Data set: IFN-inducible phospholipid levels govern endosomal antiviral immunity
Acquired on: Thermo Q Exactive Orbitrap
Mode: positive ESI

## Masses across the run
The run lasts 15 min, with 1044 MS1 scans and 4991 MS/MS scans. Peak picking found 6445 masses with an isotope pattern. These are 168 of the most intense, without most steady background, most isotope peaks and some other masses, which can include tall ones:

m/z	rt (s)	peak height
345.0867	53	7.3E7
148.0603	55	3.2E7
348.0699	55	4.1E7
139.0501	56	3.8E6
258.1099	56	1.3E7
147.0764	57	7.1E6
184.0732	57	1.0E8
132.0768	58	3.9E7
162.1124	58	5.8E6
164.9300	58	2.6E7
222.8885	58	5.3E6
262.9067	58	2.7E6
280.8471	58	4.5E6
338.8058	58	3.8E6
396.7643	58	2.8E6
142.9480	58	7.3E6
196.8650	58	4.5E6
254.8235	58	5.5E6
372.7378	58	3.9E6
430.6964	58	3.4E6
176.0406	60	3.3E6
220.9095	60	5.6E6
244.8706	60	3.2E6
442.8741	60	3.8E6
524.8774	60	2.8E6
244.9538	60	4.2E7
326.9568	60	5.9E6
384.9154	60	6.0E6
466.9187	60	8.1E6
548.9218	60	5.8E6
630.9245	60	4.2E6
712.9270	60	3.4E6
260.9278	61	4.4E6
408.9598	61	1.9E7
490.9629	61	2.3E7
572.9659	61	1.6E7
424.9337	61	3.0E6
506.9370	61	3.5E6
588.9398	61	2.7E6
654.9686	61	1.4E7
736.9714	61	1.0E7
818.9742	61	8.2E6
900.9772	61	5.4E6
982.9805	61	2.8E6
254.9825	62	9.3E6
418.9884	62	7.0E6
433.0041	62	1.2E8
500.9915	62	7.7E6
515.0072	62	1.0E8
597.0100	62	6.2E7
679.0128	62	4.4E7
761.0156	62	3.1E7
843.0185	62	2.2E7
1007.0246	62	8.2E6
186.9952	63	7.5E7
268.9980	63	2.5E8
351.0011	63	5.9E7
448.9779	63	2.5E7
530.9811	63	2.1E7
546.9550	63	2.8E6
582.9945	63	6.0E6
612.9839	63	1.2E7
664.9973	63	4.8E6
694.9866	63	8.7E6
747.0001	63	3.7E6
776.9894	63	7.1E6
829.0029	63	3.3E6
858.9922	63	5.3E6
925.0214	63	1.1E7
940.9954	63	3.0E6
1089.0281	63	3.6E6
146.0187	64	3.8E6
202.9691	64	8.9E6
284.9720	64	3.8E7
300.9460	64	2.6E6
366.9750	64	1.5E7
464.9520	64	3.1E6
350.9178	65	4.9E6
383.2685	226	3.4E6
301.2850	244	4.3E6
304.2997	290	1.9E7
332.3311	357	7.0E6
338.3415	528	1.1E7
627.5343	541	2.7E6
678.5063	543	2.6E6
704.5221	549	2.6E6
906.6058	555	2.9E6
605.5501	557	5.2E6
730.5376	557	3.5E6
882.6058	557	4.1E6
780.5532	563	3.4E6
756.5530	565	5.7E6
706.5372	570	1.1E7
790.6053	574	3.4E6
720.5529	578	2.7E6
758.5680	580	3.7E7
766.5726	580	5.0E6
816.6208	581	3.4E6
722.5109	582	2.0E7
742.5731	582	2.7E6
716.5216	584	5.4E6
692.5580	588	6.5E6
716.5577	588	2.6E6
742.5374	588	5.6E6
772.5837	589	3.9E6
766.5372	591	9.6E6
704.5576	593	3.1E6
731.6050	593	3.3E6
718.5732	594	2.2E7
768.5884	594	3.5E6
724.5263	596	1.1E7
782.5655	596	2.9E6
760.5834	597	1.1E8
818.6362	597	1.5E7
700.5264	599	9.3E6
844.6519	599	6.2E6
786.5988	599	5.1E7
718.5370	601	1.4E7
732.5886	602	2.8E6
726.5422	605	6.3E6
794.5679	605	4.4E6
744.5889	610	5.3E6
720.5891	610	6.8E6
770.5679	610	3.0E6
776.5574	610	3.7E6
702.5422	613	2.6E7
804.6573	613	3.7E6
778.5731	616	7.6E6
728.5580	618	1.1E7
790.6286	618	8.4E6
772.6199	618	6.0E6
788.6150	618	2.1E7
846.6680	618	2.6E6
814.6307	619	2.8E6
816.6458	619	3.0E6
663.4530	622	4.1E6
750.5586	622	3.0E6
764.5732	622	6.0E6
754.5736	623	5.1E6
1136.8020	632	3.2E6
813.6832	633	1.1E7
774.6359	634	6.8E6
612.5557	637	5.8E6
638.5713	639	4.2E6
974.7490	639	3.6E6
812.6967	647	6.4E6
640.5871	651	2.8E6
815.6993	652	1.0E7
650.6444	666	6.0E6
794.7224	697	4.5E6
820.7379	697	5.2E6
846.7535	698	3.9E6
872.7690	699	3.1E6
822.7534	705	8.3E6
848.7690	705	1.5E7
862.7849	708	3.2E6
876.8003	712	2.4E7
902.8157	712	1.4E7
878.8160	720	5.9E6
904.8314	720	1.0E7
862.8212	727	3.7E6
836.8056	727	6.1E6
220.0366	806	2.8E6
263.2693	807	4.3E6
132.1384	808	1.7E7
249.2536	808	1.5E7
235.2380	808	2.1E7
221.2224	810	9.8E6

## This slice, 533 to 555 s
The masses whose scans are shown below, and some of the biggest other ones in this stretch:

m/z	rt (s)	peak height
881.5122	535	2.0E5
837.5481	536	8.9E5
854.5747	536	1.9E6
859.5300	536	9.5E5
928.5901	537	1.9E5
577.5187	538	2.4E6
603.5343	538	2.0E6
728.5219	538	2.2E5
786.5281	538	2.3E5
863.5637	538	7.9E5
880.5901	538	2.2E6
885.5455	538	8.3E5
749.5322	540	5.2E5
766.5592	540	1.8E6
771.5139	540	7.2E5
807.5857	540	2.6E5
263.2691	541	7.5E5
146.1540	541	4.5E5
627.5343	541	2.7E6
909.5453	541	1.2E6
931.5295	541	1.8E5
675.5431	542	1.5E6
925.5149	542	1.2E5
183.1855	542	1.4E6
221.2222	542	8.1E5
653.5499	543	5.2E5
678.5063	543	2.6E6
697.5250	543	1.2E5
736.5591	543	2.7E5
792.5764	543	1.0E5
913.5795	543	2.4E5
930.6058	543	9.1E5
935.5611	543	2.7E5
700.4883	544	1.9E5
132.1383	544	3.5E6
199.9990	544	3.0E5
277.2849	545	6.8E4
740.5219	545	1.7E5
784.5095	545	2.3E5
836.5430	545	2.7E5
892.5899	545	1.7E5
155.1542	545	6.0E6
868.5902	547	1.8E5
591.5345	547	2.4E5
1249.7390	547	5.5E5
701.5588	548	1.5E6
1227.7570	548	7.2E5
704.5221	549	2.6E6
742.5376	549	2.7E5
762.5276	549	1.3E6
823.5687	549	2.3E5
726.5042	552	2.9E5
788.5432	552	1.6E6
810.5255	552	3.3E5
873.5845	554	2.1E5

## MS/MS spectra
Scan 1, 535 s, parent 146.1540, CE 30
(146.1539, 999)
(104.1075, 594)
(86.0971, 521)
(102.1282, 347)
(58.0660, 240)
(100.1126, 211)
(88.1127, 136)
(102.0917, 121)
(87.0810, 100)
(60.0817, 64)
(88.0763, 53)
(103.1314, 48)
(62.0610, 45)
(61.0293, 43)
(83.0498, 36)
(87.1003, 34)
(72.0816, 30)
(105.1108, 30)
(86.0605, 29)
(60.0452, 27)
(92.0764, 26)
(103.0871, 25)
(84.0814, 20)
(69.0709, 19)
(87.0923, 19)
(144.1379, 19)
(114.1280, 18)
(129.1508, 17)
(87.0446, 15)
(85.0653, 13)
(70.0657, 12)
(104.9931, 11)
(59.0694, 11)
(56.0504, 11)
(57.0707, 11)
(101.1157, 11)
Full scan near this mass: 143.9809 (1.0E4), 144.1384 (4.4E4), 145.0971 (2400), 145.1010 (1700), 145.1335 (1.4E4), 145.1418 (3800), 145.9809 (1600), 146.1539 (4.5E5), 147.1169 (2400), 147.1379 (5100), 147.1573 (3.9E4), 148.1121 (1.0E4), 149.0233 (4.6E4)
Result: Ion formula C8H20NO+; adduct and structure open. Class: Organonitrogen compounds.
Assigned peaks: 58.0660 C3H8N+ (C5H12O lost); 60.0452 C2H6NO+ (C6H14 lost); 60.0817 C3H10N+ (C5H10O lost); 62.0610 C2H8NO+ (C6H12 lost); 72.0816 C4H10N+ (C4H10O lost); 86.0971 C5H12N+ (C3H8O lost); 87.0810 C5H11O+ (C3H9N lost); 88.0763 C4H10NO+ (C4H10 lost); 88.1127 C5H14N+ (C3H6O lost); 100.1126 C6H14N+ (C2H6O lost); 102.0917 C5H12NO+ (C3H8 lost); 102.1282 C6H16N+ (C2H4O lost); 104.1075 C5H14NO+ (C3H6 lost); 146.1539 C8H20NO+ precursor

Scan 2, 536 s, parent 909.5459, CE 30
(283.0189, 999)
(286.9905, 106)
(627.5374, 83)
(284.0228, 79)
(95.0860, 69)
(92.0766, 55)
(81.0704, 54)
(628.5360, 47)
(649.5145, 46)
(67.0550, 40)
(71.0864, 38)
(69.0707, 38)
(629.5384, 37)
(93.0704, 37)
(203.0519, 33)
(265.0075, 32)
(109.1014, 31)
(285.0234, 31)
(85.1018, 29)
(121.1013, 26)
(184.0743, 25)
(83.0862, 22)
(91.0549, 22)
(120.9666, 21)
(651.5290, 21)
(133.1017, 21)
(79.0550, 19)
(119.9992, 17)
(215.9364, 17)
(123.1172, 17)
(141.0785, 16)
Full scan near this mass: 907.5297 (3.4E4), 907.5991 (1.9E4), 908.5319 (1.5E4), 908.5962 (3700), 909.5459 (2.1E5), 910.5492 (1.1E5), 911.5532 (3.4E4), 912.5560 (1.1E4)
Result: Best ion formula, uncertain: C47H83NaO13P+.

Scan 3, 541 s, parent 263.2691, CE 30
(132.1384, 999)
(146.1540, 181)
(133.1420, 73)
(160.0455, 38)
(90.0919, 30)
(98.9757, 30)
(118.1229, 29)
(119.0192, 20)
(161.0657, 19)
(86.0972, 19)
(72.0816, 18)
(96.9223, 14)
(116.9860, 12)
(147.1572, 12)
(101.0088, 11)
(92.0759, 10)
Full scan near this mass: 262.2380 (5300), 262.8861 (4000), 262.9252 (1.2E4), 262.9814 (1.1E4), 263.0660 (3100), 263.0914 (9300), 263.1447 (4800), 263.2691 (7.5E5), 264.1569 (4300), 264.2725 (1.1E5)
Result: C14H35N2O2+; most likely C7H17NO as [2M+H]+. No structure assigned. Class: Organonitrogen compounds. This ion alone may not settle the call.
Assigned peaks: 132.1384 C7H18NO+ (C7H17NO lost); 146.1540 C8H20NO+ (C6H15NO lost)

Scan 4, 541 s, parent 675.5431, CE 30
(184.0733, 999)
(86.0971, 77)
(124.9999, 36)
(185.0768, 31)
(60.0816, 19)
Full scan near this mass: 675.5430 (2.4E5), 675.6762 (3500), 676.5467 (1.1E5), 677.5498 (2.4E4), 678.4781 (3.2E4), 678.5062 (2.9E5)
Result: [M+H]+ of SM 32:1;O2, C37H75N2O6P (rule-based lipid annotation). Only the total of carbons and double bonds is known.
Assigned peaks: 86.0971 C5H12N+; 184.0733 C5H15NO4P+

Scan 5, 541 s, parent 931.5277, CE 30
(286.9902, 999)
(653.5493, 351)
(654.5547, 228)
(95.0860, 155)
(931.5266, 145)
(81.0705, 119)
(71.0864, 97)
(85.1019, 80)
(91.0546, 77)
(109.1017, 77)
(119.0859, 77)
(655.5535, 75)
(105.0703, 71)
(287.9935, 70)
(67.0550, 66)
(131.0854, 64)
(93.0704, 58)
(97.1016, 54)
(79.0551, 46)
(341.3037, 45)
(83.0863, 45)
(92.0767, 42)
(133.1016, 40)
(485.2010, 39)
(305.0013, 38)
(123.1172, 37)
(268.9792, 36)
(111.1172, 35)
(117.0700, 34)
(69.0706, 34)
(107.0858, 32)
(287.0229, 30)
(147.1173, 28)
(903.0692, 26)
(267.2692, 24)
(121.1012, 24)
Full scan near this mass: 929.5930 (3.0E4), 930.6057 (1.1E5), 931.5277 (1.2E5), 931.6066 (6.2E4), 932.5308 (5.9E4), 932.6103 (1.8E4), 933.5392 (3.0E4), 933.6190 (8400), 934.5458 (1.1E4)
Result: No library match. No formula scored well. Low-mass fragments fit 119.0859 C9H11+, 109.1017 C8H13+, 105.0703 C8H9+, 97.1016 C7H13+, 95.0860 C7H11+, 93.0704 C7H9+, 91.0546 C7H7+, 85.1019 C6H13+, 81.0705 C6H9+, 71.0864 C5H11+, 67.0550 C5H7+.

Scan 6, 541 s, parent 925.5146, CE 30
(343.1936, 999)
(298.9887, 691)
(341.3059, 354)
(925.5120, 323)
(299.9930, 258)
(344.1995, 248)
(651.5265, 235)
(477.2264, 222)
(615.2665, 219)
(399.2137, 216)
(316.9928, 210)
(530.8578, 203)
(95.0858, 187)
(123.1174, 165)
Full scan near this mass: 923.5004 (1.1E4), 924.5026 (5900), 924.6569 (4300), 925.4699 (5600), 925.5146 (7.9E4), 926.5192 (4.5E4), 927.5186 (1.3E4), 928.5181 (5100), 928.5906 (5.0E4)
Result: Best ion formula, uncertain: C48H77O17+.

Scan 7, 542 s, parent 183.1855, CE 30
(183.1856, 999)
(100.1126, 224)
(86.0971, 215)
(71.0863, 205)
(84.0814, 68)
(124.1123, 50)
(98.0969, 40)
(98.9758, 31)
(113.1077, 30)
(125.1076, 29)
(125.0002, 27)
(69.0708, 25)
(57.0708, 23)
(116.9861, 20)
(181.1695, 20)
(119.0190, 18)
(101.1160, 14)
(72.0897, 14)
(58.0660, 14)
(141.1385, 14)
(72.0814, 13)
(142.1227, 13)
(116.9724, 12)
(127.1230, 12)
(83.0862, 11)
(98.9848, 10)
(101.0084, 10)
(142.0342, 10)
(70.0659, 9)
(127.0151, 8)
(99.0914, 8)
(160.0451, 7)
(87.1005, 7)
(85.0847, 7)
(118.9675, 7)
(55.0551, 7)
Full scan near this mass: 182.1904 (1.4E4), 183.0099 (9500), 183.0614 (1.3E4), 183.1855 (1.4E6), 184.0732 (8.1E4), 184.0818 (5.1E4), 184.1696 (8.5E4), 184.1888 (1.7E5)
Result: Ion formula C11H23N2+; adduct and structure open.
Assigned peaks: 57.0708 C4H9+ (C7H14N2 lost); 58.0660 C3H8N+ (C8H15N lost); 69.0708 C5H9+ (C6H14N2 lost); 70.0659 C4H8N+ (C7H15N lost); 71.0863 C5H11+ (C6H12N2 lost); 72.0814 C4H10N+ (C7H13N lost); 83.0862 C6H11+ (C5H12N2 lost); 84.0814 C5H10N+ (C6H13N lost); 86.0971 C5H12N+ (C6H11N lost); 98.0969 C6H12N+ (C5H11N lost); 100.1126 C6H14N+ (C5H9N lost); 113.1077 C6H13N2+ (C5H10 lost); 124.1123 C8H14N+ (C3H9N lost); 125.1076 C7H13N2+ (C4H10 lost); 127.1230 C7H15N2+ (C4H8 lost); 141.1385 C8H17N2+ (C3H6 lost); 183.1856 C11H23N2+ precursor

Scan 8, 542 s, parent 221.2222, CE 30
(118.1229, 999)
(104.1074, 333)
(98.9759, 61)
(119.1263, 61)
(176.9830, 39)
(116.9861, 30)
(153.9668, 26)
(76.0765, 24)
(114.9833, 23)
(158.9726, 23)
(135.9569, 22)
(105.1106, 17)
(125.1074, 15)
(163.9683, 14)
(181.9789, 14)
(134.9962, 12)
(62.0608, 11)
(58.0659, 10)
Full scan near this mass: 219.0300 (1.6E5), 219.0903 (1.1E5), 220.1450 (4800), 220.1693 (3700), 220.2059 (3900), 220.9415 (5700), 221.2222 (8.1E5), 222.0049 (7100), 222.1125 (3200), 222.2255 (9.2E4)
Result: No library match. No formula scored well. Low-mass fragments fit 118.1229 C6H16NO+, 104.1074 C5H14NO+.

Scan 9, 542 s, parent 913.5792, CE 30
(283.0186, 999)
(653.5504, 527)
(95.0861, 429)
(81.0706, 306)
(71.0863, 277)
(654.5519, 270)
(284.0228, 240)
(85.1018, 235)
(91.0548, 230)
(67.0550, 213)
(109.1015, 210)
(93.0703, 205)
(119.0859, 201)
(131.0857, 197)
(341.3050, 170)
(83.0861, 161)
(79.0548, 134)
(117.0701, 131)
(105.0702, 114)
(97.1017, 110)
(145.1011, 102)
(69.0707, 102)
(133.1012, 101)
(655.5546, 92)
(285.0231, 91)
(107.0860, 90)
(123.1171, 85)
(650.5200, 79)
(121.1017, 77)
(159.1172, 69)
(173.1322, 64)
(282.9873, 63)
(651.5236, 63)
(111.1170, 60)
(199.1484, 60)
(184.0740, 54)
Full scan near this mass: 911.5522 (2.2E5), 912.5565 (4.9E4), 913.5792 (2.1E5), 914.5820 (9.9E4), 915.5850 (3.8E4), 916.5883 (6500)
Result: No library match. No formula scored well. Low-mass fragments fit 159.1172 C12H15+, 133.1012 C10H13+, 131.0857 C10H11+, 123.1171 C9H15+, 121.1017 C9H13+, 119.0859 C9H11+, 117.0701 C9H9+, 111.1170 C8H15+, 109.1015 C8H13+, 107.0860 C8H11+, 105.0702 C8H9+, 97.1017 C7H13+, 95.0861 C7H11+, 93.0703 C7H9+, 91.0548 C7H7+, 85.1018 C6H13+, 83.0861 C6H11+, 81.0706 C6H9+, 79.0548 C6H7+, 71.0863 C5H11+, 69.0707 C5H9+, 67.0550 C5H7+.

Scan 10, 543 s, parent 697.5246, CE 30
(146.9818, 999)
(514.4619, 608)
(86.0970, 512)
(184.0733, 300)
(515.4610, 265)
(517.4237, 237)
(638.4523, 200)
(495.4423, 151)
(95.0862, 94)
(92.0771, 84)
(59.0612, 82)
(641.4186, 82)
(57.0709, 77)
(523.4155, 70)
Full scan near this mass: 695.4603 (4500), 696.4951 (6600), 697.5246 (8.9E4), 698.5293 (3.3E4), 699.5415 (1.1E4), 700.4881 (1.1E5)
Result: Appears at about the same time as scan 4, and together they fit one molecule, C37H75N2O6P, as [M+H]+ there and [M+Na]+ here. Lipid SM 32:1;O2 (C37H75N2O6P, [M+Na]+); chains and positions are not fixed.
Assigned peaks: 57.0709 C4H9+; 59.0612 C2H7N2+; 86.0970 C5H12N+; 95.0862 C7H11+; 146.9818 C2H5NaO4P+; 514.4619 C32H61NNaO2+ (C5H14NO4P lost); 523.4155 C28H60O6P+ (C9H15N2Na lost)

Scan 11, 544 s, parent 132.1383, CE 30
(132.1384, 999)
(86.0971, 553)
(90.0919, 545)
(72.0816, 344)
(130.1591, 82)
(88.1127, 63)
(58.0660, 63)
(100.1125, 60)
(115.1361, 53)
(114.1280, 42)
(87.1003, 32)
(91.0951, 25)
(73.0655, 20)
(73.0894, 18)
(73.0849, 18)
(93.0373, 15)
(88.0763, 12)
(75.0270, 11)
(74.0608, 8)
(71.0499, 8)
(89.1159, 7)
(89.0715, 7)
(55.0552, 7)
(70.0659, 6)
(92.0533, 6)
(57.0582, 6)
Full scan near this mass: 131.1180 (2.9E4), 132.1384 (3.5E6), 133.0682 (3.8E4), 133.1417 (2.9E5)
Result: Ion formula C7H18NO+; adduct and structure open. Class: Organonitrogen compounds.
Assigned peaks: 58.0660 C3H8N+ (C4H10O lost); 72.0816 C4H10N+ (C3H8O lost); 86.0971 C5H12N+ (C2H6O lost); 88.1127 C5H14N+ (C2H4O lost); 90.0919 C4H12NO+ (C3H6 lost); 100.1125 C6H14N+ (CH4O lost); 114.1280 C7H16N+ (H2O lost); 132.1384 C7H18NO+ precursor

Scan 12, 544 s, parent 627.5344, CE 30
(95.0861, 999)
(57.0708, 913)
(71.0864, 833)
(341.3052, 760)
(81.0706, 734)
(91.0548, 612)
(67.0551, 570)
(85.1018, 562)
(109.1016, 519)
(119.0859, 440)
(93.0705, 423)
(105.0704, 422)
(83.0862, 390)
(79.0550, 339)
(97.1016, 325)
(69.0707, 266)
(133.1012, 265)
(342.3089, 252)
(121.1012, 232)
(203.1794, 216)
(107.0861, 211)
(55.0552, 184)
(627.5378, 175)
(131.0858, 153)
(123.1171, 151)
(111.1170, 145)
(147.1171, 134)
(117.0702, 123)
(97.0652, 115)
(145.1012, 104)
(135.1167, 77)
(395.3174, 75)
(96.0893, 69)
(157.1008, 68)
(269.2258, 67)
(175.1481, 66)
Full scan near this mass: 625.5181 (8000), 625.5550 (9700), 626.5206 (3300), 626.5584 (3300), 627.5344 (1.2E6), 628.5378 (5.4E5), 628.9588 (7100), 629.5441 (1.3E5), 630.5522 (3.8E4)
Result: Best ion formula, uncertain: C41H71O4+.
Assigned peaks: 55.0552 C4H7+; 57.0708 C4H9+; 67.0551 C5H7+; 69.0707 C5H9+; 71.0864 C5H11+; 79.0550 C6H7+; 81.0706 C6H9+; 83.0862 C6H11+; 85.1018 C6H13+; 91.0548 C7H7+; 93.0705 C7H9+; 95.0861 C7H11+; 97.0652 C6H9O+; 97.1016 C7H13+; 105.0704 C8H9+; 107.0861 C8H11+; 109.1016 C8H13+; 111.1170 C8H15+; 117.0702 C9H9+; 119.0859 C9H11+; 121.1012 C9H13+; 123.1171 C9H15+; 131.0858 C10H11+; 133.1012 C10H13+; 135.1167 C10H15+; 145.1012 C11H13+; 147.1171 C11H15+; 175.1481 C13H19+; 203.1794 C15H23+; 395.3174 C24H43O4+; 627.5378 C41H71O4+ precursor

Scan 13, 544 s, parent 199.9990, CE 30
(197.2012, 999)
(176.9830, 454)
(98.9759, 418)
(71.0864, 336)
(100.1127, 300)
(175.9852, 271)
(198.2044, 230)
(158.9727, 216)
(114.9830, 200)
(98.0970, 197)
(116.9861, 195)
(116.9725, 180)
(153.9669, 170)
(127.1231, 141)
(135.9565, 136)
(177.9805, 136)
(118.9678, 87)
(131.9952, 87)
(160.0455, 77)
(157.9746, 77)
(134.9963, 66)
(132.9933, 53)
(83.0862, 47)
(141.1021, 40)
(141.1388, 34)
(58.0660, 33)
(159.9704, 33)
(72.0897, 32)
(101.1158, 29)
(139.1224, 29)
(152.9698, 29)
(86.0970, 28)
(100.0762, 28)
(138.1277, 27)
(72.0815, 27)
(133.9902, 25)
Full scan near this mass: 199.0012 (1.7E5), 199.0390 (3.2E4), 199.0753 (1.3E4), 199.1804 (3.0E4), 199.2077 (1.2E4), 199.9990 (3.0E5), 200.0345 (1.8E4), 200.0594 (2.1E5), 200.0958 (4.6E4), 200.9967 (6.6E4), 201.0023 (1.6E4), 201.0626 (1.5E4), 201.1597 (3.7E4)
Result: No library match. No formula scored well. The spectrum may be mixed.

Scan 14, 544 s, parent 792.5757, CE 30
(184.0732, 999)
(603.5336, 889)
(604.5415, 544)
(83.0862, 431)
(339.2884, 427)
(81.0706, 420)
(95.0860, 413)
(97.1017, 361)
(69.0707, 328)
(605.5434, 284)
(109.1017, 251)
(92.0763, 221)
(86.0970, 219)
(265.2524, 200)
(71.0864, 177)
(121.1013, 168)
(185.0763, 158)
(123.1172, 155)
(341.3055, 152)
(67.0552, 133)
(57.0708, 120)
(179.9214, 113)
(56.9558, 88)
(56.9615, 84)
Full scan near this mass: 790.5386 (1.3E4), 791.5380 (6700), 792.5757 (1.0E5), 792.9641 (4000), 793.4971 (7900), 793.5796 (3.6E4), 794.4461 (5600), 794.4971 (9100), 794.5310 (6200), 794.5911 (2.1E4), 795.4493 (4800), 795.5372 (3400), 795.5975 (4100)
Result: Ion formula C42H83NO10P+; adduct and structure open. Class: Glycerophospholipids.
Assigned peaks: 57.0708 C4H9+; 67.0552 C5H7+; 69.0707 C5H9+; 71.0864 C5H11+; 81.0706 C6H9+; 83.0862 C6H11+; 95.0860 C7H11+; 97.1017 C7H13+; 109.1017 C8H13+; 121.1013 C9H13+; 123.1172 C9H15+; 184.0732 C5H15NO4P+; 341.3055 C21H41O3+

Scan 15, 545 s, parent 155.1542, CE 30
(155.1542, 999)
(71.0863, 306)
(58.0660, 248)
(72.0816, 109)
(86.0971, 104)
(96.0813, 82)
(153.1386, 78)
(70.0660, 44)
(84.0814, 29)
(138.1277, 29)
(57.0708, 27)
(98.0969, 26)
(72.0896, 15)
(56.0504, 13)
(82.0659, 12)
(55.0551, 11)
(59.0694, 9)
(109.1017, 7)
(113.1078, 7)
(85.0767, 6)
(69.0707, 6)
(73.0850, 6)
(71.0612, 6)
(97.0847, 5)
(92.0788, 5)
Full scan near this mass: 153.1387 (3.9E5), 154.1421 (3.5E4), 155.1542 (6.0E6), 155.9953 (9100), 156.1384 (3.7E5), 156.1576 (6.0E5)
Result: Ion formula C9H19N2+; adduct and structure open.
Assigned peaks: 56.0504 C3H6N+ (C6H13N lost); 57.0708 C4H9+ (C5H10N2 lost); 58.0660 C3H8N+ (C6H11N lost); 70.0660 C4H8N+ (C5H11N lost); 71.0863 C5H11+ (C4H8N2 lost); 72.0816 C4H10N+ (C5H9N lost); 84.0814 C5H10N+ (C4H9N lost); 86.0971 C5H12N+ (C4H7N lost); 96.0813 C6H10N+ (C3H9N lost); 98.0969 C6H12N+ (C3H7N lost); 138.1277 C9H16N+ (NH3 lost); 155.1542 C9H19N2+ precursor

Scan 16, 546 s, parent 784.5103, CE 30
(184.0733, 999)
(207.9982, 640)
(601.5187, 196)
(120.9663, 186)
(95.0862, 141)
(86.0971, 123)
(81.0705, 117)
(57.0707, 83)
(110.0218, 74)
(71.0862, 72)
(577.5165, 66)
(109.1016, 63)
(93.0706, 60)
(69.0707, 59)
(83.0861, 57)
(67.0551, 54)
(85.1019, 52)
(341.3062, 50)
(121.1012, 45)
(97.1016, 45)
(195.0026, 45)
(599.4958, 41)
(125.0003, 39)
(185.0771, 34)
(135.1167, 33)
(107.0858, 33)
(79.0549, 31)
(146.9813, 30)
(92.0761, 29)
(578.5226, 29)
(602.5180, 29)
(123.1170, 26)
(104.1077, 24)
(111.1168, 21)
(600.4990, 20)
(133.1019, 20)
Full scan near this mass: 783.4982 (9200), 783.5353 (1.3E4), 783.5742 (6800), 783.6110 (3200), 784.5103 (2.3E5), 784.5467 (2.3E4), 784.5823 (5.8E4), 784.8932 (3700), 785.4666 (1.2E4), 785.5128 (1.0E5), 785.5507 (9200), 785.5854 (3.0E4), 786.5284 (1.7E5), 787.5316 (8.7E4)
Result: Best ion formula, uncertain: C40H76NNaO10P+. Class: Glycerophospholipids.
Assigned peaks: 57.0707 C4H9+; 67.0551 C5H7+; 69.0707 C5H9+; 71.0862 C5H11+; 81.0705 C6H9+; 83.0861 C6H11+; 85.1019 C6H13+; 86.0971 C5H12N+; 93.0706 C7H9+; 95.0862 C7H11+; 97.1016 C7H13+; 109.1016 C8H13+; 110.0218 C3H5NNaO2+; 121.1012 C9H13+; 207.9982 C3H8NNaO6P+; 341.3062 C21H41O3+; 601.5187 C37H70NaO4+ (C3H6NO6P lost)

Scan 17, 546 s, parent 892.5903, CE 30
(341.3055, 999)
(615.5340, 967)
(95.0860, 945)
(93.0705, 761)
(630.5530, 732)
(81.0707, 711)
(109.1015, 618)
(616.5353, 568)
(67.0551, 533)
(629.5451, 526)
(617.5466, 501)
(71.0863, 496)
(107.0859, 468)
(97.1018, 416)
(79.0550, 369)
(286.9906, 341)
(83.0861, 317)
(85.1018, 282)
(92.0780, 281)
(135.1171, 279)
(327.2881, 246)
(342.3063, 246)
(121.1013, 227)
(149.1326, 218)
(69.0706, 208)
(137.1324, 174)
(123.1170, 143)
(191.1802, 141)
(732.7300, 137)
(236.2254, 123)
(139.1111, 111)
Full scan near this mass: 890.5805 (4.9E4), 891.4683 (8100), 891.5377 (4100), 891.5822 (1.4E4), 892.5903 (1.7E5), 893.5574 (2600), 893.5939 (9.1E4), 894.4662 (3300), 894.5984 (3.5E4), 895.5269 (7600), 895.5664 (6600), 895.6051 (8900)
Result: Best ion formula, uncertain: C46H87NO13P+. Class: Glycerophospholipids.
Assigned peaks: 67.0551 C5H7+; 69.0706 C5H9+; 71.0863 C5H11+; 79.0550 C6H7+; 81.0707 C6H9+; 83.0861 C6H11+; 85.1018 C6H13+; 93.0705 C7H9+; 95.0860 C7H11+; 97.1018 C7H13+; 107.0859 C8H11+; 109.1015 C8H13+; 121.1013 C9H13+; 123.1170 C9H15+; 135.1171 C10H15+; 137.1324 C10H17+; 149.1326 C11H17+; 191.1802 C14H23+; 341.3055 C21H41O3+

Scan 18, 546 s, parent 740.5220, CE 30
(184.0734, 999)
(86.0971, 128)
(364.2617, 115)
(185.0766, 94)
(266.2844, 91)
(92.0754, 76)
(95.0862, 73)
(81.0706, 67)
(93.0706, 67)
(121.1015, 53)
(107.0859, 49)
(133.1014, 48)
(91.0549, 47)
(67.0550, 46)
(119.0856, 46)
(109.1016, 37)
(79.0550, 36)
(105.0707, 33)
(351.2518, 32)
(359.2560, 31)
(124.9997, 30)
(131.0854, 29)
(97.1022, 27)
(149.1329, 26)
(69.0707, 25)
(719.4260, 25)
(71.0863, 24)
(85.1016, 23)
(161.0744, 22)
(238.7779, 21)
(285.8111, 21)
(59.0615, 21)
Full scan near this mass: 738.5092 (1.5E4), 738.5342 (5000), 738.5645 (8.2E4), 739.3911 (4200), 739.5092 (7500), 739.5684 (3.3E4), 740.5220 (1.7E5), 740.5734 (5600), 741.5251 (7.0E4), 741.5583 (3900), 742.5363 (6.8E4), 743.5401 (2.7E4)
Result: Ion formula C41H75NO8P+; adduct and structure open. Class: Glycerophospholipids.
Assigned peaks: 67.0550 C5H7+; 81.0706 C6H9+; 86.0971 C5H12N+; 91.0549 C7H7+; 93.0706 C7H9+; 95.0862 C7H11+; 107.0859 C8H11+; 119.0856 C9H11+; 121.1015 C9H13+; 133.1014 C10H13+; 184.0734 C5H15NO4P+; 266.2844 C18H36N+; 364.2617 C18H39NO4P+

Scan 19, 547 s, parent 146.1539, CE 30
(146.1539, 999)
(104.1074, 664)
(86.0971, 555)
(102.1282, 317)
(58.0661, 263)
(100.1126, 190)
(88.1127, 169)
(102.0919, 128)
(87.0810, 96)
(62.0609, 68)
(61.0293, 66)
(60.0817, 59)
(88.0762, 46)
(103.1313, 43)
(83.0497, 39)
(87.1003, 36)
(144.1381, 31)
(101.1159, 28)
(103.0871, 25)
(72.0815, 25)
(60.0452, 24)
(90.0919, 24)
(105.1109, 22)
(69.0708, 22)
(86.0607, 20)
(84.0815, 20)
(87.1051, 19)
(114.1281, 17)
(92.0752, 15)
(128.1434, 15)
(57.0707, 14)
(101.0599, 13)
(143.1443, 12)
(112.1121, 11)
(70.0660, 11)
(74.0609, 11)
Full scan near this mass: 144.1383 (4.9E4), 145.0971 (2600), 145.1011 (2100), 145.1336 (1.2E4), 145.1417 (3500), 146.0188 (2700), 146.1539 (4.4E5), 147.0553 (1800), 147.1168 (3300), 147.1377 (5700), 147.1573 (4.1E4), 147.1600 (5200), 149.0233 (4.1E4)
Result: Ion formula C8H20NO+; adduct and structure open. Class: Organonitrogen compounds.
Assigned peaks: 58.0661 C3H8N+ (C5H12O lost); 60.0817 C3H10N+ (C5H10O lost); 62.0609 C2H8NO+ (C6H12 lost); 86.0971 C5H12N+ (C3H8O lost); 87.0810 C5H11O+ (C3H9N lost); 88.0762 C4H10NO+ (C4H10 lost); 88.1127 C5H14N+ (C3H6O lost); 100.1126 C6H14N+ (C2H6O lost); 102.0919 C5H12NO+ (C3H8 lost); 102.1282 C6H16N+ (C2H4O lost); 104.1074 C5H14NO+ (C3H6 lost); 146.1539 C8H20NO+ precursor

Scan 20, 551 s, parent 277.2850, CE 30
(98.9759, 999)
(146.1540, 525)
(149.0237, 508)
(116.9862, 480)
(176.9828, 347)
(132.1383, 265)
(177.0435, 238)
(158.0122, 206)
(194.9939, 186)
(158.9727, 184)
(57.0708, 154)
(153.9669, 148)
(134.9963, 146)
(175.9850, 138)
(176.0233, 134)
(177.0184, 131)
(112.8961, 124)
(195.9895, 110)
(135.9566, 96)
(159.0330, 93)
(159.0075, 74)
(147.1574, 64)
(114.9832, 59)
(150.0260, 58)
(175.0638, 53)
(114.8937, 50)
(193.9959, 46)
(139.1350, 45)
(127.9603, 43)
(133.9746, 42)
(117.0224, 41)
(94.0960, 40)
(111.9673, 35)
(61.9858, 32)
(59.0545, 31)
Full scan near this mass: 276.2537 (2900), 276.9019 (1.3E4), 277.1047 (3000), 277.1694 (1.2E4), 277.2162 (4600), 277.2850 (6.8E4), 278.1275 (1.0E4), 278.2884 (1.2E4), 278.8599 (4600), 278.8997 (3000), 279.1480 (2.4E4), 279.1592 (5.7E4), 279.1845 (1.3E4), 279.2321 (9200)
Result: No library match. No formula scored well. Low-mass fragments fit 146.1540 C8H20NO+, 132.1383 C7H18NO+.

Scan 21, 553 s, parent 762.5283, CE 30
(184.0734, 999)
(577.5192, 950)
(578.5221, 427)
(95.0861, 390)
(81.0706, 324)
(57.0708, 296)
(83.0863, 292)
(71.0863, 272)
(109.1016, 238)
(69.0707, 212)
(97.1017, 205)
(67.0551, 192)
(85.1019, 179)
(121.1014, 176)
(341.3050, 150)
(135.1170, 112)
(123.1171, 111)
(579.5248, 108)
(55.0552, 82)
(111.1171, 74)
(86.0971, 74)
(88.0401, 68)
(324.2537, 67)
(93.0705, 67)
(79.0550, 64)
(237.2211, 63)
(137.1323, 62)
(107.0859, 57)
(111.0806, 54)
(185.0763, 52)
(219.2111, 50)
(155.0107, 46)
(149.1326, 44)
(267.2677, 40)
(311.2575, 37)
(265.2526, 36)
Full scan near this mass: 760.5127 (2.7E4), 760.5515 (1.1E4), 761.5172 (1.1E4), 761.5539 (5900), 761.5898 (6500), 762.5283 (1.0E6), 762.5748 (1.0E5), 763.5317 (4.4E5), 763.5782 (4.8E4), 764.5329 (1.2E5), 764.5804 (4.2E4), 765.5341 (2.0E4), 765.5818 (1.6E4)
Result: Fragments are those of a phosphatidylserine. Mass fits PS 34:1, C40H76NO10P, as [M+H]+.
Assigned peaks: 55.0552 C4H7+; 57.0708 C4H9+; 67.0551 C5H7+; 69.0707 C5H9+; 71.0863 C5H11+; 79.0550 C6H7+; 81.0706 C6H9+; 83.0863 C6H11+; 85.1019 C6H13+; 88.0401 C3H6NO2+; 93.0705 C7H9+; 95.0861 C7H11+; 97.1017 C7H13+; 107.0859 C8H11+; 109.1016 C8H13+; 111.0806 C7H11O+; 111.1171 C8H15+; 121.1014 C9H13+; 123.1171 C9H15+; 135.1170 C10H15+; 137.1323 C10H17+; 149.1326 C11H17+; 155.0107 C3H8O5P+; 219.2111 C16H27+; 324.2537 C19H34NO3+

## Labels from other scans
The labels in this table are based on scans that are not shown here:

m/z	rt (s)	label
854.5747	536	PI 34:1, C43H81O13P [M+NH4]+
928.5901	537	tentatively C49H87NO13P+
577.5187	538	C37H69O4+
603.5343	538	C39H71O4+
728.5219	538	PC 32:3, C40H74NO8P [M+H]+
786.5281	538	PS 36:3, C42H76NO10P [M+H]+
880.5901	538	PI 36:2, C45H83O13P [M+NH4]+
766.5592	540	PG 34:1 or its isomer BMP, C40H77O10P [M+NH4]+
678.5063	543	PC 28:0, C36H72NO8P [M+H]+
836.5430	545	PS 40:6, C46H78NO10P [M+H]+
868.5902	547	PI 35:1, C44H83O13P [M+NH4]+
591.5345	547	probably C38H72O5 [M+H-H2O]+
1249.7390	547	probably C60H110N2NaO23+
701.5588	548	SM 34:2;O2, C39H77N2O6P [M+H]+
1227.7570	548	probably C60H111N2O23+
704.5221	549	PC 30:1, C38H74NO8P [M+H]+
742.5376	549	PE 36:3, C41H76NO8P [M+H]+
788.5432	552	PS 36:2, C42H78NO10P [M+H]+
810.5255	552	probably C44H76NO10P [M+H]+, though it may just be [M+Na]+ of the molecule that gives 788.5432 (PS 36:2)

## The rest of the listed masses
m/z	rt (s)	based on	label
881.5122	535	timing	probably [M+2Na-H]+ of the molecule that gives 854.5747 (PI 34:1)
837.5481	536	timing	probably [M+H]+ of the molecule that gives 854.5747 (PI 34:1)
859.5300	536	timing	probably [M+Na]+ of the molecule that gives 854.5747 (PI 34:1)
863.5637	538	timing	probably [M+H]+ of the molecule that gives 880.5901 (PI 36:2)
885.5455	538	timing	probably [M+Na]+ of the molecule that gives 880.5901 (PI 36:2)
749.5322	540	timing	probably [M+H]+ of the molecule that gives 766.5592 (PG 34:1 or its isomer BMP)
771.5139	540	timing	probably [M+Na]+ of the molecule that gives 766.5592 (PG 34:1 or its isomer BMP)
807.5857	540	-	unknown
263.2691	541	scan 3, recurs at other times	probably C7H17NO [2M+H]+ (perhaps background, or a peak's tail)
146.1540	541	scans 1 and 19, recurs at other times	C8H20NO+ (perhaps background, or a peak's tail)
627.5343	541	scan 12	tentatively C41H71O4+
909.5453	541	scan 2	tentatively C47H83NaO13P+
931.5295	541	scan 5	unknown
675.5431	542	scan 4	SM 32:1;O2, C37H75N2O6P [M+H]+
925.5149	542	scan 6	tentatively C48H77O17+
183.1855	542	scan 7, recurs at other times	C11H23N2+ (perhaps background, or a peak's tail)
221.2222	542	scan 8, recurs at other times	unknown (perhaps background, or a peak's tail)
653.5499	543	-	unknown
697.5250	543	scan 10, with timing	probably [M+Na]+ of the molecule that gives 675.5431 (SM 32:1;O2)
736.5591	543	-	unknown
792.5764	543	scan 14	C42H83NO10P+
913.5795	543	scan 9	unknown
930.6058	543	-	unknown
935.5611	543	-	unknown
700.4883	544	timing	probably [M+Na]+ of the molecule that gives 678.5063 (PC 28:0)
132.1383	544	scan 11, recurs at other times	C7H18NO+ (perhaps background, or a peak's tail)
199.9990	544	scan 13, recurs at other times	unknown (perhaps background, or a peak's tail)
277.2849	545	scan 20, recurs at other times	unknown (perhaps background, or a peak's tail)
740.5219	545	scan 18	C41H75NO8P+
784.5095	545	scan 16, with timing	probably [M+Na]+ of the molecule that gives 762.5276 (PS 34:1)
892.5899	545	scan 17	tentatively C46H87NO13P+
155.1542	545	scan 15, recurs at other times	C9H19N2+ (perhaps background, or a peak's tail)
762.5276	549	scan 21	PS 34:1, C40H76NO10P [M+H]+
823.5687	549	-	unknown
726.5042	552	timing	probably [M+Na]+ of the molecule that gives 704.5221 (PC 30:1)
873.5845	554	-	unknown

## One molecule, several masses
- At 536 s, 4 masses probably come from one molecule, PI 34:1 (C43H81O13P): 854.5747 [M+NH4]+, 837.5481 [M+H]+, 859.5300 [M+Na]+ and 881.5122 [M+2Na-H]+.
- At 538 s, 3 masses probably come from one molecule, PI 36:2 (C45H83O13P): 880.5901 [M+NH4]+, 863.5637 [M+H]+ and 885.5455 [M+Na]+.
- At 540 s, 3 masses probably come from one molecule, PG 34:1 or its isomer BMP (C40H77O10P): 766.5592 [M+NH4]+, 749.5322 [M+H]+ and 771.5139 [M+Na]+.
- At 542 s, 2 masses probably come from one molecule, SM 32:1;O2 (C37H75N2O6P): 675.5431 [M+H]+ and 697.5250 [M+Na]+.
- At 543 s, 2 masses probably come from one molecule, PC 28:0 (C36H72NO8P): 678.5063 [M+H]+ and 700.4883 [M+Na]+.
- At 549 s, 2 masses probably come from one molecule, PS 34:1 (C40H76NO10P): 762.5276 [M+H]+ and 784.5095 [M+Na]+.
- At 549 s, 2 masses probably come from one molecule, PC 30:1 (C38H74NO8P): 704.5221 [M+H]+ and 726.5042 [M+Na]+.